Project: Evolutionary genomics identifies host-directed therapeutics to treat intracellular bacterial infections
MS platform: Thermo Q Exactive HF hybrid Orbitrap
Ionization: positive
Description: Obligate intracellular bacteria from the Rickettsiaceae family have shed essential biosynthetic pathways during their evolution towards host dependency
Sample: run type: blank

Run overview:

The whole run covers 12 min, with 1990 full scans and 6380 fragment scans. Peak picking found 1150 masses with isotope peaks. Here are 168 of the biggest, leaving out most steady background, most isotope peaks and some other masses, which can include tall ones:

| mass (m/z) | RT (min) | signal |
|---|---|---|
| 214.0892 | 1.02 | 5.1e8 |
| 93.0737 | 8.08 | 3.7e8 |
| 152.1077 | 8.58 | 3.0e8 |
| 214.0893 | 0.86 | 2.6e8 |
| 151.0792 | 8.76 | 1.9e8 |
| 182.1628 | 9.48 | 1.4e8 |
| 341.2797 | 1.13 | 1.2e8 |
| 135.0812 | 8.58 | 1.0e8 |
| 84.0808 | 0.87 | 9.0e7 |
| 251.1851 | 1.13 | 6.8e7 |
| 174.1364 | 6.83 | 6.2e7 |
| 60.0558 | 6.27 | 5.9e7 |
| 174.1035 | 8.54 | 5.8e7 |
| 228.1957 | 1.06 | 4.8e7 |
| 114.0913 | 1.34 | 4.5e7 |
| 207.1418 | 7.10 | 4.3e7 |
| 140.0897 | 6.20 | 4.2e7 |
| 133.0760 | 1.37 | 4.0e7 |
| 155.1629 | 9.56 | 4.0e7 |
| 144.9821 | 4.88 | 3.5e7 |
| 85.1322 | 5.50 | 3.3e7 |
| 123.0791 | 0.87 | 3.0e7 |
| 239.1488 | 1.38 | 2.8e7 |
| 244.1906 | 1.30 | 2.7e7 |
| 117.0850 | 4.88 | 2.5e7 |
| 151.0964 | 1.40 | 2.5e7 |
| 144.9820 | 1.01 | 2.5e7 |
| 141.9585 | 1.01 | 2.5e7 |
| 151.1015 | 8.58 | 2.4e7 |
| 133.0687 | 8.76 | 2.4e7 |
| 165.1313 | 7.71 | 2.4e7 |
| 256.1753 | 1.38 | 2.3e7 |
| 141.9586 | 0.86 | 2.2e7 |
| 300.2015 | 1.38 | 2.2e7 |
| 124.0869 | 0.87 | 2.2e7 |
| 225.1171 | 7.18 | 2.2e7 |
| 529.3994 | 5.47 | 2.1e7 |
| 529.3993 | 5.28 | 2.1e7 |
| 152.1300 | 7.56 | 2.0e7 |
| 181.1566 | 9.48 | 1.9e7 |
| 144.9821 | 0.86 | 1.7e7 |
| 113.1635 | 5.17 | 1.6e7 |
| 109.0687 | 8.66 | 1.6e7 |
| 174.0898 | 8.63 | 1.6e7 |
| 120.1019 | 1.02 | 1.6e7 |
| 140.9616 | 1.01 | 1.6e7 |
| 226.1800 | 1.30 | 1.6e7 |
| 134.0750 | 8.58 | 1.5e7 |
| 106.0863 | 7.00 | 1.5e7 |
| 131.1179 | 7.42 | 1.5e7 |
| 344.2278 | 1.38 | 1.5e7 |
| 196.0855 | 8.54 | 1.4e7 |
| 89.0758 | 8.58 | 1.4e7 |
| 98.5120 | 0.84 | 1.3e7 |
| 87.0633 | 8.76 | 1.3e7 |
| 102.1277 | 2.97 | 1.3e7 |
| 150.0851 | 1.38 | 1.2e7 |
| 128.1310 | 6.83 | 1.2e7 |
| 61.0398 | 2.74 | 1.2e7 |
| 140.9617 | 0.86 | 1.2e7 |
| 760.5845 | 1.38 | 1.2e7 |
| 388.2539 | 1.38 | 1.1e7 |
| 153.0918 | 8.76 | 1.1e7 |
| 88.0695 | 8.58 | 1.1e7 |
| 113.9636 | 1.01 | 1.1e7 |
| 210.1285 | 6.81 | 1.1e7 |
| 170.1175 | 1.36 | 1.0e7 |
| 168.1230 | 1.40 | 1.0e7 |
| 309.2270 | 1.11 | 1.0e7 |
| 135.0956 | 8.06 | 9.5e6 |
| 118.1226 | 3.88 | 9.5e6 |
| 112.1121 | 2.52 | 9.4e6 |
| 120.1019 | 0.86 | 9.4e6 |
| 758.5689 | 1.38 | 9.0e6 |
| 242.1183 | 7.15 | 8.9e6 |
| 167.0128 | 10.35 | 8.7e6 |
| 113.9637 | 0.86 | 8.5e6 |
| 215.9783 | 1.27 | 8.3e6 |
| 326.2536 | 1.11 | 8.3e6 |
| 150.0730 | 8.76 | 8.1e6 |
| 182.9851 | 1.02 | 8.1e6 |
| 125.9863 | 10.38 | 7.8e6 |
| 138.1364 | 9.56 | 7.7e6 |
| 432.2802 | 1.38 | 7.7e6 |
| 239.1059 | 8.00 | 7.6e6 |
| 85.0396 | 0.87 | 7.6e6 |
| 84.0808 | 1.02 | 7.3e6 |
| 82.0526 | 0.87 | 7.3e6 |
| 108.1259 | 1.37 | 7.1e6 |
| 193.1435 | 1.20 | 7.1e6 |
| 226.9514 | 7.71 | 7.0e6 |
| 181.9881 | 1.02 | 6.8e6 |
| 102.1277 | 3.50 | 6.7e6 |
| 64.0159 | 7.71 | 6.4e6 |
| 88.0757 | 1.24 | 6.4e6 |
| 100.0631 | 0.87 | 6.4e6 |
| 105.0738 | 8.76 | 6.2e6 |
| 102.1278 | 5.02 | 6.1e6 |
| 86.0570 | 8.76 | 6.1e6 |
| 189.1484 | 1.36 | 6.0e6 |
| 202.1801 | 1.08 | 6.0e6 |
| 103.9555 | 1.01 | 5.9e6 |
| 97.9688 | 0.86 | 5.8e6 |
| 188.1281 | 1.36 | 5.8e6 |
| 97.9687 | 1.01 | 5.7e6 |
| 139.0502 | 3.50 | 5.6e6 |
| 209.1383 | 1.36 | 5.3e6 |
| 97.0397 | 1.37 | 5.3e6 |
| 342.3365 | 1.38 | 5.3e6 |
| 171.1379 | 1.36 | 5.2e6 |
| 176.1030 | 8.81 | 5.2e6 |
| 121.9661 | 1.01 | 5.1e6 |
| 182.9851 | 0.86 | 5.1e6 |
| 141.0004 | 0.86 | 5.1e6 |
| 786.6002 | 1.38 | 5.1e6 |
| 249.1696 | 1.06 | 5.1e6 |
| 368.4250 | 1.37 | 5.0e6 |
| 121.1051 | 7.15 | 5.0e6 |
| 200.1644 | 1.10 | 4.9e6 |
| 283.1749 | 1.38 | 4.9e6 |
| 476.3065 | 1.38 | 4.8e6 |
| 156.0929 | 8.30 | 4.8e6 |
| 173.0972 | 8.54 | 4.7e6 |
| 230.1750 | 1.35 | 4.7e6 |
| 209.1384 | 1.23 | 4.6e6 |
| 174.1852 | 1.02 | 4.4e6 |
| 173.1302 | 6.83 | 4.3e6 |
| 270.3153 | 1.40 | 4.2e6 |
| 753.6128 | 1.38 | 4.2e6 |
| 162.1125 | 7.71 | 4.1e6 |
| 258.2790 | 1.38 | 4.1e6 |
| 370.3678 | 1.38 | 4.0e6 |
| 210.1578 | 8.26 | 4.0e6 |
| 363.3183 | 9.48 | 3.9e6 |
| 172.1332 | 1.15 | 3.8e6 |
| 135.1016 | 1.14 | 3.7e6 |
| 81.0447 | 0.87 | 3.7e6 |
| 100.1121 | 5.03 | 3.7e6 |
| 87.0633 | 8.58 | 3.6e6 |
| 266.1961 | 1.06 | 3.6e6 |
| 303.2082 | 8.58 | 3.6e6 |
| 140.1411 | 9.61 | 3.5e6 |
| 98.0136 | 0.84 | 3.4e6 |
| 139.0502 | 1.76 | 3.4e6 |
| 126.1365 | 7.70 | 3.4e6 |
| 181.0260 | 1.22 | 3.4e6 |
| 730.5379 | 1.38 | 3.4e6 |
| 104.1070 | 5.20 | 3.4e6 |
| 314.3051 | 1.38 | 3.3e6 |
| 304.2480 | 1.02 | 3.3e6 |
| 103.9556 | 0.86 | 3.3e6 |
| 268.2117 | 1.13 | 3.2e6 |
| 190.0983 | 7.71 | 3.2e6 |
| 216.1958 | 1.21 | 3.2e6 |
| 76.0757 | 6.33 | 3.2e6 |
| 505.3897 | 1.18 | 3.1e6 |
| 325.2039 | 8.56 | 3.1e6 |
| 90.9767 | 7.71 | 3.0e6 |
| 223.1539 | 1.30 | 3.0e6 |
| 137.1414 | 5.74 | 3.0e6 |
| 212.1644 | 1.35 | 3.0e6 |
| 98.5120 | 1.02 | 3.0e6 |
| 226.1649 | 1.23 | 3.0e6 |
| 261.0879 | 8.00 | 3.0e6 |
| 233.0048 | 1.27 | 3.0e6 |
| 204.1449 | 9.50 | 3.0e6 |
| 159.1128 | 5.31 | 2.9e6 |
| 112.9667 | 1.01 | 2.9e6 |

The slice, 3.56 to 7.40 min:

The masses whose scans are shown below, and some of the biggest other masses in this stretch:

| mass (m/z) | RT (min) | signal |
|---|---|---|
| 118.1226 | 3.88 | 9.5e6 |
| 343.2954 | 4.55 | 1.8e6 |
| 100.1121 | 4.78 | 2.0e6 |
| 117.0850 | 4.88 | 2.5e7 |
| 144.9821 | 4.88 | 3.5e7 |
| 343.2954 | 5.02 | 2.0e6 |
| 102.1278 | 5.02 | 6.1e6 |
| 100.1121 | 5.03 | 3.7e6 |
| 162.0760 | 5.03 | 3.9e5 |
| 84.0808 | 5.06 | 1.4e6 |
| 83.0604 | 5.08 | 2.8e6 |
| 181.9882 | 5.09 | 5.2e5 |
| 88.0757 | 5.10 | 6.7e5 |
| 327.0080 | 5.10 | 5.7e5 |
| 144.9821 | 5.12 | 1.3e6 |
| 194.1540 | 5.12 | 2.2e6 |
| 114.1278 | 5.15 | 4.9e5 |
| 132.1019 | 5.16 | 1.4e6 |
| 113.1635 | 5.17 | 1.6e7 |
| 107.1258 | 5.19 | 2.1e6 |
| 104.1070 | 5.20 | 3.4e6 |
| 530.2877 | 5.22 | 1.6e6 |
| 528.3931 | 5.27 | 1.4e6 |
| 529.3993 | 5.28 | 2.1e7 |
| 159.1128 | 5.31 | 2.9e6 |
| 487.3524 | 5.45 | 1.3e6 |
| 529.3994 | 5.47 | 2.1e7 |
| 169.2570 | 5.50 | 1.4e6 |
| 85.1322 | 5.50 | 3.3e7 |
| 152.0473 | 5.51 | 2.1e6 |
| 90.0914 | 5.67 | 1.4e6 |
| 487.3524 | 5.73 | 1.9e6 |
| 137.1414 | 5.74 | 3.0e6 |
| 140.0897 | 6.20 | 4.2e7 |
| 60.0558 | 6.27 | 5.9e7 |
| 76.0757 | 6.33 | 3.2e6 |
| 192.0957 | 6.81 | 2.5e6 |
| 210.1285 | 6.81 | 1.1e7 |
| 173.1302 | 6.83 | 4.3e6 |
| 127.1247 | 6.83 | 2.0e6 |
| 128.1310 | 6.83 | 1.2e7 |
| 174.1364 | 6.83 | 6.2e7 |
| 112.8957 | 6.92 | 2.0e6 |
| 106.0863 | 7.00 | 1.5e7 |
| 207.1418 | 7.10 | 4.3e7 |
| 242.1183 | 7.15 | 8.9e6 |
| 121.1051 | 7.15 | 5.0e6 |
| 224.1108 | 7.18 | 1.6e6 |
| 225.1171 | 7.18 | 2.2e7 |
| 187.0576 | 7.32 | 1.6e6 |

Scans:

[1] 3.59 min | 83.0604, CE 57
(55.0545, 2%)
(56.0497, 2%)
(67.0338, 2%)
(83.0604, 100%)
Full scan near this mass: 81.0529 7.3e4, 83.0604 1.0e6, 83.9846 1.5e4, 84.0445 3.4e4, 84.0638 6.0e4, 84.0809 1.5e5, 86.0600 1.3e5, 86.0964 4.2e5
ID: C4H7N2+; most likely C4H6N2 as [M+H]+. No structure assigned.

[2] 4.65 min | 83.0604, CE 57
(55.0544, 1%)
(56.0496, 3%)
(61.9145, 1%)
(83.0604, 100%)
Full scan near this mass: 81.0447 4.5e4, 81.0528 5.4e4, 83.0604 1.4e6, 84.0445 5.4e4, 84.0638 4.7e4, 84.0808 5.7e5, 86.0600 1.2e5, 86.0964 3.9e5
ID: C4H7N2+; most likely C4H6N2 as [M+H]+. No structure assigned. (p = 0.90).
Peak formulas, by exact mass: 56.0496 = C3H6N+ (HCN lost); 83.0604 = precursor
Structure candidates for C4H6N2 [M+H]+, most likely first: Fomepizole, Cc1cn[nH]c1, p=34%; 1-Methylimidazole, Cn1ccnc1, p=5%; 4-methylimidazole, Cc1cnc[nH]1, p=5%; not listed, p=56%

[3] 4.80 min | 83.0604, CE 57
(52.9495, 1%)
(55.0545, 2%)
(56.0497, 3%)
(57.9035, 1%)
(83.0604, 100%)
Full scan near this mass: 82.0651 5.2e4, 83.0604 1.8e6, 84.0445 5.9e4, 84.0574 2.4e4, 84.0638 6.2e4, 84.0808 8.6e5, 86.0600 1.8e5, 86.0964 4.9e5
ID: C4H7N2+; most likely C4H6N2 as [M+H]+. No structure assigned.

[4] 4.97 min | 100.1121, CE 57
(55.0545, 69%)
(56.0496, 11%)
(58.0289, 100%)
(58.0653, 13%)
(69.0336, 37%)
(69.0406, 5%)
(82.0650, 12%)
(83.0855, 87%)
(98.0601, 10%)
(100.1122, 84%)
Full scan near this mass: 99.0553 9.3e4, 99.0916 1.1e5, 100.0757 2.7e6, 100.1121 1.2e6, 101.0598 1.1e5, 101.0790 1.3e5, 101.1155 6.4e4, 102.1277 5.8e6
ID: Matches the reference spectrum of Cyclohexylamine. Formula C6H13N, ion [M+H]+, structure C1CCCC(N)C1. A positional isomer or stereoisomer could give the same spectrum.
Peak formulas, by exact mass: 55.0545 = C4H7+ (C2H7N lost); 83.0855 = C6H11+ (NH3 lost); 100.1122 = precursor

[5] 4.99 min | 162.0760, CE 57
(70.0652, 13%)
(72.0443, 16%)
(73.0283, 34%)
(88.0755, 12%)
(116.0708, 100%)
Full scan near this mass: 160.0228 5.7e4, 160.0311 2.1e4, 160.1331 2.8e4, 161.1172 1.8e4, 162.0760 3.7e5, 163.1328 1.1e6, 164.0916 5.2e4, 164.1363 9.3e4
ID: C6H12NO4+; most likely C6H11NO4 as [M+H]+. No structure assigned. (p = 0.90).
Peak formulas, by exact mass: 70.0652 = C4H8N+ (C2H4O4 lost); 72.0443 = C3H6NO+ (C3H6O3 lost); 73.0283 = C3H5O2+ (C3H7NO2 lost); 88.0755 = C4H10NO+ (C2H2O3 lost); 116.0708 = C5H10NO2+ (CH2O2 lost)

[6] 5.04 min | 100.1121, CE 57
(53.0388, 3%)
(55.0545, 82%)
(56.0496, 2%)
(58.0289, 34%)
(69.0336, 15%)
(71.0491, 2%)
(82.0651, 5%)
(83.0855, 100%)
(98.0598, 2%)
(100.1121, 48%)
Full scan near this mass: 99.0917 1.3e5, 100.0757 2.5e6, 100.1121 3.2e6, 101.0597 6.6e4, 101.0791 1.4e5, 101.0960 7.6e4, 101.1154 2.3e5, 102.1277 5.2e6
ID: Neutral formula C6H13N ([M+H]+); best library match Cyclohexylamine, SMILES NC1CCCCC1.
Peak formulas, by exact mass: 55.0545 = C4H7+ (C2H7N lost); 83.0855 = C6H11+ (NH3 lost); 100.1121 = precursor

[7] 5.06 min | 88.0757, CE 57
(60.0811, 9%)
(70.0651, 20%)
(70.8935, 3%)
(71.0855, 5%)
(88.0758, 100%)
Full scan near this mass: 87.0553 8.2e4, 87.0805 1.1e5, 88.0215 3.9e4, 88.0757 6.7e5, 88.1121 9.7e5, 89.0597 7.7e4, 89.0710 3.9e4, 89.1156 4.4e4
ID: Ion formula C4H10NO+; adduct and structure open. (p = 1.00).
Peak formulas, by exact mass: 60.0811 = C3H10N+ (CO lost); 70.0651 = C4H8N+ (H2O lost); 88.0758 = precursor

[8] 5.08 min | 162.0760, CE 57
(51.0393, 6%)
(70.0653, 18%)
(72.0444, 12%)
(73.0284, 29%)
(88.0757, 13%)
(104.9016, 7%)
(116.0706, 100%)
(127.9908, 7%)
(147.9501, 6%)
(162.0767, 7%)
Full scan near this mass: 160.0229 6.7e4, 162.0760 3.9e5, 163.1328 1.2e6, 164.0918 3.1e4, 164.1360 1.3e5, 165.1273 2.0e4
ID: C6H12NO4+; most likely C6H11NO4 as [M+H]+. No structure assigned. (p = 0.90).
Peak formulas, by exact mass: 70.0653 = C4H8N+ (C2H4O4 lost); 72.0444 = C3H6NO+ (C3H6O3 lost); 73.0284 = C3H5O2+ (C3H7NO2 lost); 88.0757 = C4H10NO+ (C2H2O3 lost); 116.0706 = C5H10NO2+ (CH2O2 lost); 162.0767 = precursor

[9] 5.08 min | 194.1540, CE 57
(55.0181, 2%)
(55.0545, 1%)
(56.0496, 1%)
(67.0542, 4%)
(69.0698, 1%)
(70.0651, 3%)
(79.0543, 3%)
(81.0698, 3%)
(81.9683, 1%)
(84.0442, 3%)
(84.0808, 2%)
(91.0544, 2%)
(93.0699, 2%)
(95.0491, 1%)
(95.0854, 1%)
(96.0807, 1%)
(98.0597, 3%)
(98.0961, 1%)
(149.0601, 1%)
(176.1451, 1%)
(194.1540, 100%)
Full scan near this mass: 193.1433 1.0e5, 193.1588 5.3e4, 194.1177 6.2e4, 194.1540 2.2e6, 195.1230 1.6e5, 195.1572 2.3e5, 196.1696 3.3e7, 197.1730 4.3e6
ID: C12H20NO+; most likely C12H19NO as [M+H]+. No structure assigned. (p = 0.86).
Peak formulas, by exact mass: 55.0181 = C3H3O+; 55.0545 = C4H7+; 56.0496 = C3H6N+; 67.0542 = C5H7+; 69.0698 = C5H9+; 70.0651 = C4H8N+; 79.0543 = C6H7+; 81.0698 = C6H9+; 84.0442 = C4H6NO+; 84.0808 = C5H10N+; 91.0544 = C7H7+; 93.0699 = C7H9+; 95.0491 = C6H7O+ (C6H13N lost); 95.0854 = C7H11+ (C5H9NO lost); 96.0807 = C6H10N+ (C6H10O lost); 98.0597 = C5H8NO+ (C7H12 lost); 98.0961 = C6H12N+ (C6H8O lost); 194.1540 = precursor
Structure candidates for C12H19NO [M+H]+, most likely first: 1-azatricyclo[7.3.1.05,13]tridecan-2-one, O=C1CCC2CCCC3CCCN1C32, p=15%; 4-methyl-9-azatricyclo[7.3.0.03,5]dodecan-8-one, CC1C2CCC(=O)N3CCCC3CC12, p=6%; C=CCC1CCCC(=O)N2CCCC12, p=5%; not listed, p=74%

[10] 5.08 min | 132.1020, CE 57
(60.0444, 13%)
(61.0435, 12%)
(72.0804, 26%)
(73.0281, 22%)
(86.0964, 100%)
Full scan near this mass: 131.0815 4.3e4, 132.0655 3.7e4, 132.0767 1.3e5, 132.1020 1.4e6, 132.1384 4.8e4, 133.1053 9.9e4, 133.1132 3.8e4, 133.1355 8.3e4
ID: C6H14NO2+; most likely C6H13NO2 as [M+H]+. No structure assigned. (p = 0.78).
Peak formulas, by exact mass: 60.0444 = C2H6NO+ (C4H8O lost); 72.0804 = C4H10N+ (C2H4O2 lost); 73.0281 = C3H5O2+ (C3H9N lost); 86.0964 = C5H12N+ (CH2O2 lost)
Structure candidates for C6H13NO2 [M+H]+, most likely first: Leucine, CC(C)CC(N)C(=O)O, p=36%; not listed, p=64%

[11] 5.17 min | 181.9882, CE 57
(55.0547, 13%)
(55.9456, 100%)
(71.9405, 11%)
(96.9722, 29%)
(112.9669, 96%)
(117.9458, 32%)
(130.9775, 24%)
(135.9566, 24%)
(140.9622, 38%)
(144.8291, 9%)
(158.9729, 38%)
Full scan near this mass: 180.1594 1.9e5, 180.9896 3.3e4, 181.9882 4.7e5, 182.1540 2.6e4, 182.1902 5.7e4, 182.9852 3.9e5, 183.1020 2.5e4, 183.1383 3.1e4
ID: Likely inorganic or metal-containing ion. (p = 0.80)

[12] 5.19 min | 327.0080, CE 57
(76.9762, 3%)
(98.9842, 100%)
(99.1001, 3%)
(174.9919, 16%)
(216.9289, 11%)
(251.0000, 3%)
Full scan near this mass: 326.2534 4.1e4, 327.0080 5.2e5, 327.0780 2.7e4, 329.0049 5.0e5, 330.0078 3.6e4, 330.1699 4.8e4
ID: Tentative composition C9H19Cl3O4P+. (p = 0.88)

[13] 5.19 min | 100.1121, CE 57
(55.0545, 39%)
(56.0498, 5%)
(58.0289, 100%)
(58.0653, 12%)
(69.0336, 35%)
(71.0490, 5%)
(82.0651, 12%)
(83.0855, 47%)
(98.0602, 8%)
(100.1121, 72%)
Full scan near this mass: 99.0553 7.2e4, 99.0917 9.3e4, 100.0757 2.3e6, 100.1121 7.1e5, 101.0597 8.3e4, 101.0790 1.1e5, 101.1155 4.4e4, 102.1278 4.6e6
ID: Ion formula C6H14N+; adduct and structure open. A better scan would help confirm this. The spectrum may be mixed.

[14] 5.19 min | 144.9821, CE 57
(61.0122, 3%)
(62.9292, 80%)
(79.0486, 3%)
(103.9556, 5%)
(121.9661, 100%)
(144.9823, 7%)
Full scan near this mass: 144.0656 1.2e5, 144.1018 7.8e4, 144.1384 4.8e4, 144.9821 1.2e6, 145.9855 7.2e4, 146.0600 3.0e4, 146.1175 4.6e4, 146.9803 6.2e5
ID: Likely inorganic or metal-containing ion. (p = 0.80)

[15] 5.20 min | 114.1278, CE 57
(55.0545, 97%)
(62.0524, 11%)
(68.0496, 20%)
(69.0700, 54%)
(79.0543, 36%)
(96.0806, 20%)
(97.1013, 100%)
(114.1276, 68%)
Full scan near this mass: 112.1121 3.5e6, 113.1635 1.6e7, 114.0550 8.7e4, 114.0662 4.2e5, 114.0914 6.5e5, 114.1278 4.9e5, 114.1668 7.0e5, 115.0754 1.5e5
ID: Ion formula C7H16N+; adduct and structure open. (p = 1.00).
Peak formulas, by exact mass: 55.0545 = C4H7+ (C3H9N lost); 69.0700 = C5H9+ (C2H7N lost); 97.1013 = C7H13+ (NH3 lost); 114.1276 = precursor

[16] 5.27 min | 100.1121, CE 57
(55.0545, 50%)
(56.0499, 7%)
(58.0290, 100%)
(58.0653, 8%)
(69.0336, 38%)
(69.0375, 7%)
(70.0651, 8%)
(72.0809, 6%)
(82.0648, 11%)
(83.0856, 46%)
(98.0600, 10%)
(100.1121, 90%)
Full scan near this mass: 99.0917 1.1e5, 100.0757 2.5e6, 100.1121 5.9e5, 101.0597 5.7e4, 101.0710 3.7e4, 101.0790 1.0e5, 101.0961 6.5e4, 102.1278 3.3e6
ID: Ion formula C6H14N+; adduct and structure open. The spectrum may be mixed.

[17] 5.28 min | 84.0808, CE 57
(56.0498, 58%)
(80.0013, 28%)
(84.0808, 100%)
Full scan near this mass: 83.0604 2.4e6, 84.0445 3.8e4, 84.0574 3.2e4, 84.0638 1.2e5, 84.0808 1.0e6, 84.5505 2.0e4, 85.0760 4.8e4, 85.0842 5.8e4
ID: C5H10N+; most likely C5H9N as [M+H]+. No structure assigned. A better scan would help confirm this. (p = 0.71).
Peak formulas, by exact mass: 56.0498 = C3H6N+ (C2H4 lost); 84.0808 = precursor
Structure candidates for C5H9N [M+H]+, most likely first: Pentanenitrile, CCCCC#N, p=29%; not listed, p=71%

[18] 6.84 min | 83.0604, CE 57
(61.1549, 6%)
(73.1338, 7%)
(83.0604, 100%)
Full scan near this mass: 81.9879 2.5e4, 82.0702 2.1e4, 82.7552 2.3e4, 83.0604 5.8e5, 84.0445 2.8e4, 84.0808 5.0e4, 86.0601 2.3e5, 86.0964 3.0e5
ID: Ion formula C4H7N2+; adduct and structure open. A better scan would help confirm this.

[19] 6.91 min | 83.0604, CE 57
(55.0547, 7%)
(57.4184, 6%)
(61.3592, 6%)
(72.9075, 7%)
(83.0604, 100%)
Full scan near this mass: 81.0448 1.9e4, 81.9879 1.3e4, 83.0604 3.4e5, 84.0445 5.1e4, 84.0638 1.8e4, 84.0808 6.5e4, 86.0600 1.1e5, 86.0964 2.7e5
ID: Ion formula C4H7N2+; adduct and structure open. A better scan would help confirm this.

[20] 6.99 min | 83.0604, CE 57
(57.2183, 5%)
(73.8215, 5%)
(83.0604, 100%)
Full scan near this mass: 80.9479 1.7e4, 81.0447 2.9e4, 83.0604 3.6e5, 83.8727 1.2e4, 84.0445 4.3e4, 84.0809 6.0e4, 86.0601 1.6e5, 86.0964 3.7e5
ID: Ion formula C4H7N2+; adduct and structure open. A better scan would help confirm this.

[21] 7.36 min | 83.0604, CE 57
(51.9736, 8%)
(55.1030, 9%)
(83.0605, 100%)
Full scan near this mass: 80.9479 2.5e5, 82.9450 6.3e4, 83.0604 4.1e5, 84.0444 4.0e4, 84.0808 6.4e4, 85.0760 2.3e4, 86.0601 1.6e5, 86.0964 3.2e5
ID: Ion formula C4H7N2+; adduct and structure open. A better scan would help confirm this.

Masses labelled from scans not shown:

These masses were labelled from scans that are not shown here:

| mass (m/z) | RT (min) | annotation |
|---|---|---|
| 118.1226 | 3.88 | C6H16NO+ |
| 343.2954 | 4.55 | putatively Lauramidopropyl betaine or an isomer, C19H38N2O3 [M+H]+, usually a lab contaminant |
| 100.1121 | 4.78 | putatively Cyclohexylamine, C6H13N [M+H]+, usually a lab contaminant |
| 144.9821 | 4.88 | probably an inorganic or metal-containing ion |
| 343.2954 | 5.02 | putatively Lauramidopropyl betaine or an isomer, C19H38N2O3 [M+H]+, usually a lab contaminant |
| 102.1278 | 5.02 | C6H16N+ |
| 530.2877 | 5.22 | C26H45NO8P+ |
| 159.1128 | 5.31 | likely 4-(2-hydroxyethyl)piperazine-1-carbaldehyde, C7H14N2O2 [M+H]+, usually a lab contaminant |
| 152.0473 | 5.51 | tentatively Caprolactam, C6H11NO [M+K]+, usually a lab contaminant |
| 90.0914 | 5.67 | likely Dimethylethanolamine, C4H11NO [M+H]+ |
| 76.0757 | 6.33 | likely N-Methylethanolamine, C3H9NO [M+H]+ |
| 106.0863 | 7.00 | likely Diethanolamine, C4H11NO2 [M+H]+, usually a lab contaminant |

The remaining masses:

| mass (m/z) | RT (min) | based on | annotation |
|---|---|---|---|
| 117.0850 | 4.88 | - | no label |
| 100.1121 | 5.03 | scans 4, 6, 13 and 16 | putatively Cyclohexylamine, C6H13N [M+H]+, usually a lab contaminant |
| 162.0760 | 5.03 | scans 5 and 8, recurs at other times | probably C6H11NO4 [M+H]+ (perhaps background, or a peak's tail) |
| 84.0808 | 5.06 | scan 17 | probably C5H9N [M+H]+ |
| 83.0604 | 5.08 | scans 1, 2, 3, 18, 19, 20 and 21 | probably C4H6N2 [M+H]+ |
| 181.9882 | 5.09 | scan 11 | probably an inorganic or metal-containing ion |
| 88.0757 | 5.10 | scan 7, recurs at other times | C4H10NO+ (perhaps background, or a peak's tail) |
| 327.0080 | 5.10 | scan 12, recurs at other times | tentatively C9H19Cl3O4P+ (perhaps background, or a peak's tail) |
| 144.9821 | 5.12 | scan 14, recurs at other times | probably an inorganic or metal-containing ion (perhaps background, or a peak's tail) |
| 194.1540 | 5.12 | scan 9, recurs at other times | probably C12H19NO [M+H]+ (perhaps background, or a peak's tail) |
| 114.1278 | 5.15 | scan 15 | C7H16N+ |
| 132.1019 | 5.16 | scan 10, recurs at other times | probably C6H13NO2 [M+H]+ (perhaps background, or a peak's tail) |
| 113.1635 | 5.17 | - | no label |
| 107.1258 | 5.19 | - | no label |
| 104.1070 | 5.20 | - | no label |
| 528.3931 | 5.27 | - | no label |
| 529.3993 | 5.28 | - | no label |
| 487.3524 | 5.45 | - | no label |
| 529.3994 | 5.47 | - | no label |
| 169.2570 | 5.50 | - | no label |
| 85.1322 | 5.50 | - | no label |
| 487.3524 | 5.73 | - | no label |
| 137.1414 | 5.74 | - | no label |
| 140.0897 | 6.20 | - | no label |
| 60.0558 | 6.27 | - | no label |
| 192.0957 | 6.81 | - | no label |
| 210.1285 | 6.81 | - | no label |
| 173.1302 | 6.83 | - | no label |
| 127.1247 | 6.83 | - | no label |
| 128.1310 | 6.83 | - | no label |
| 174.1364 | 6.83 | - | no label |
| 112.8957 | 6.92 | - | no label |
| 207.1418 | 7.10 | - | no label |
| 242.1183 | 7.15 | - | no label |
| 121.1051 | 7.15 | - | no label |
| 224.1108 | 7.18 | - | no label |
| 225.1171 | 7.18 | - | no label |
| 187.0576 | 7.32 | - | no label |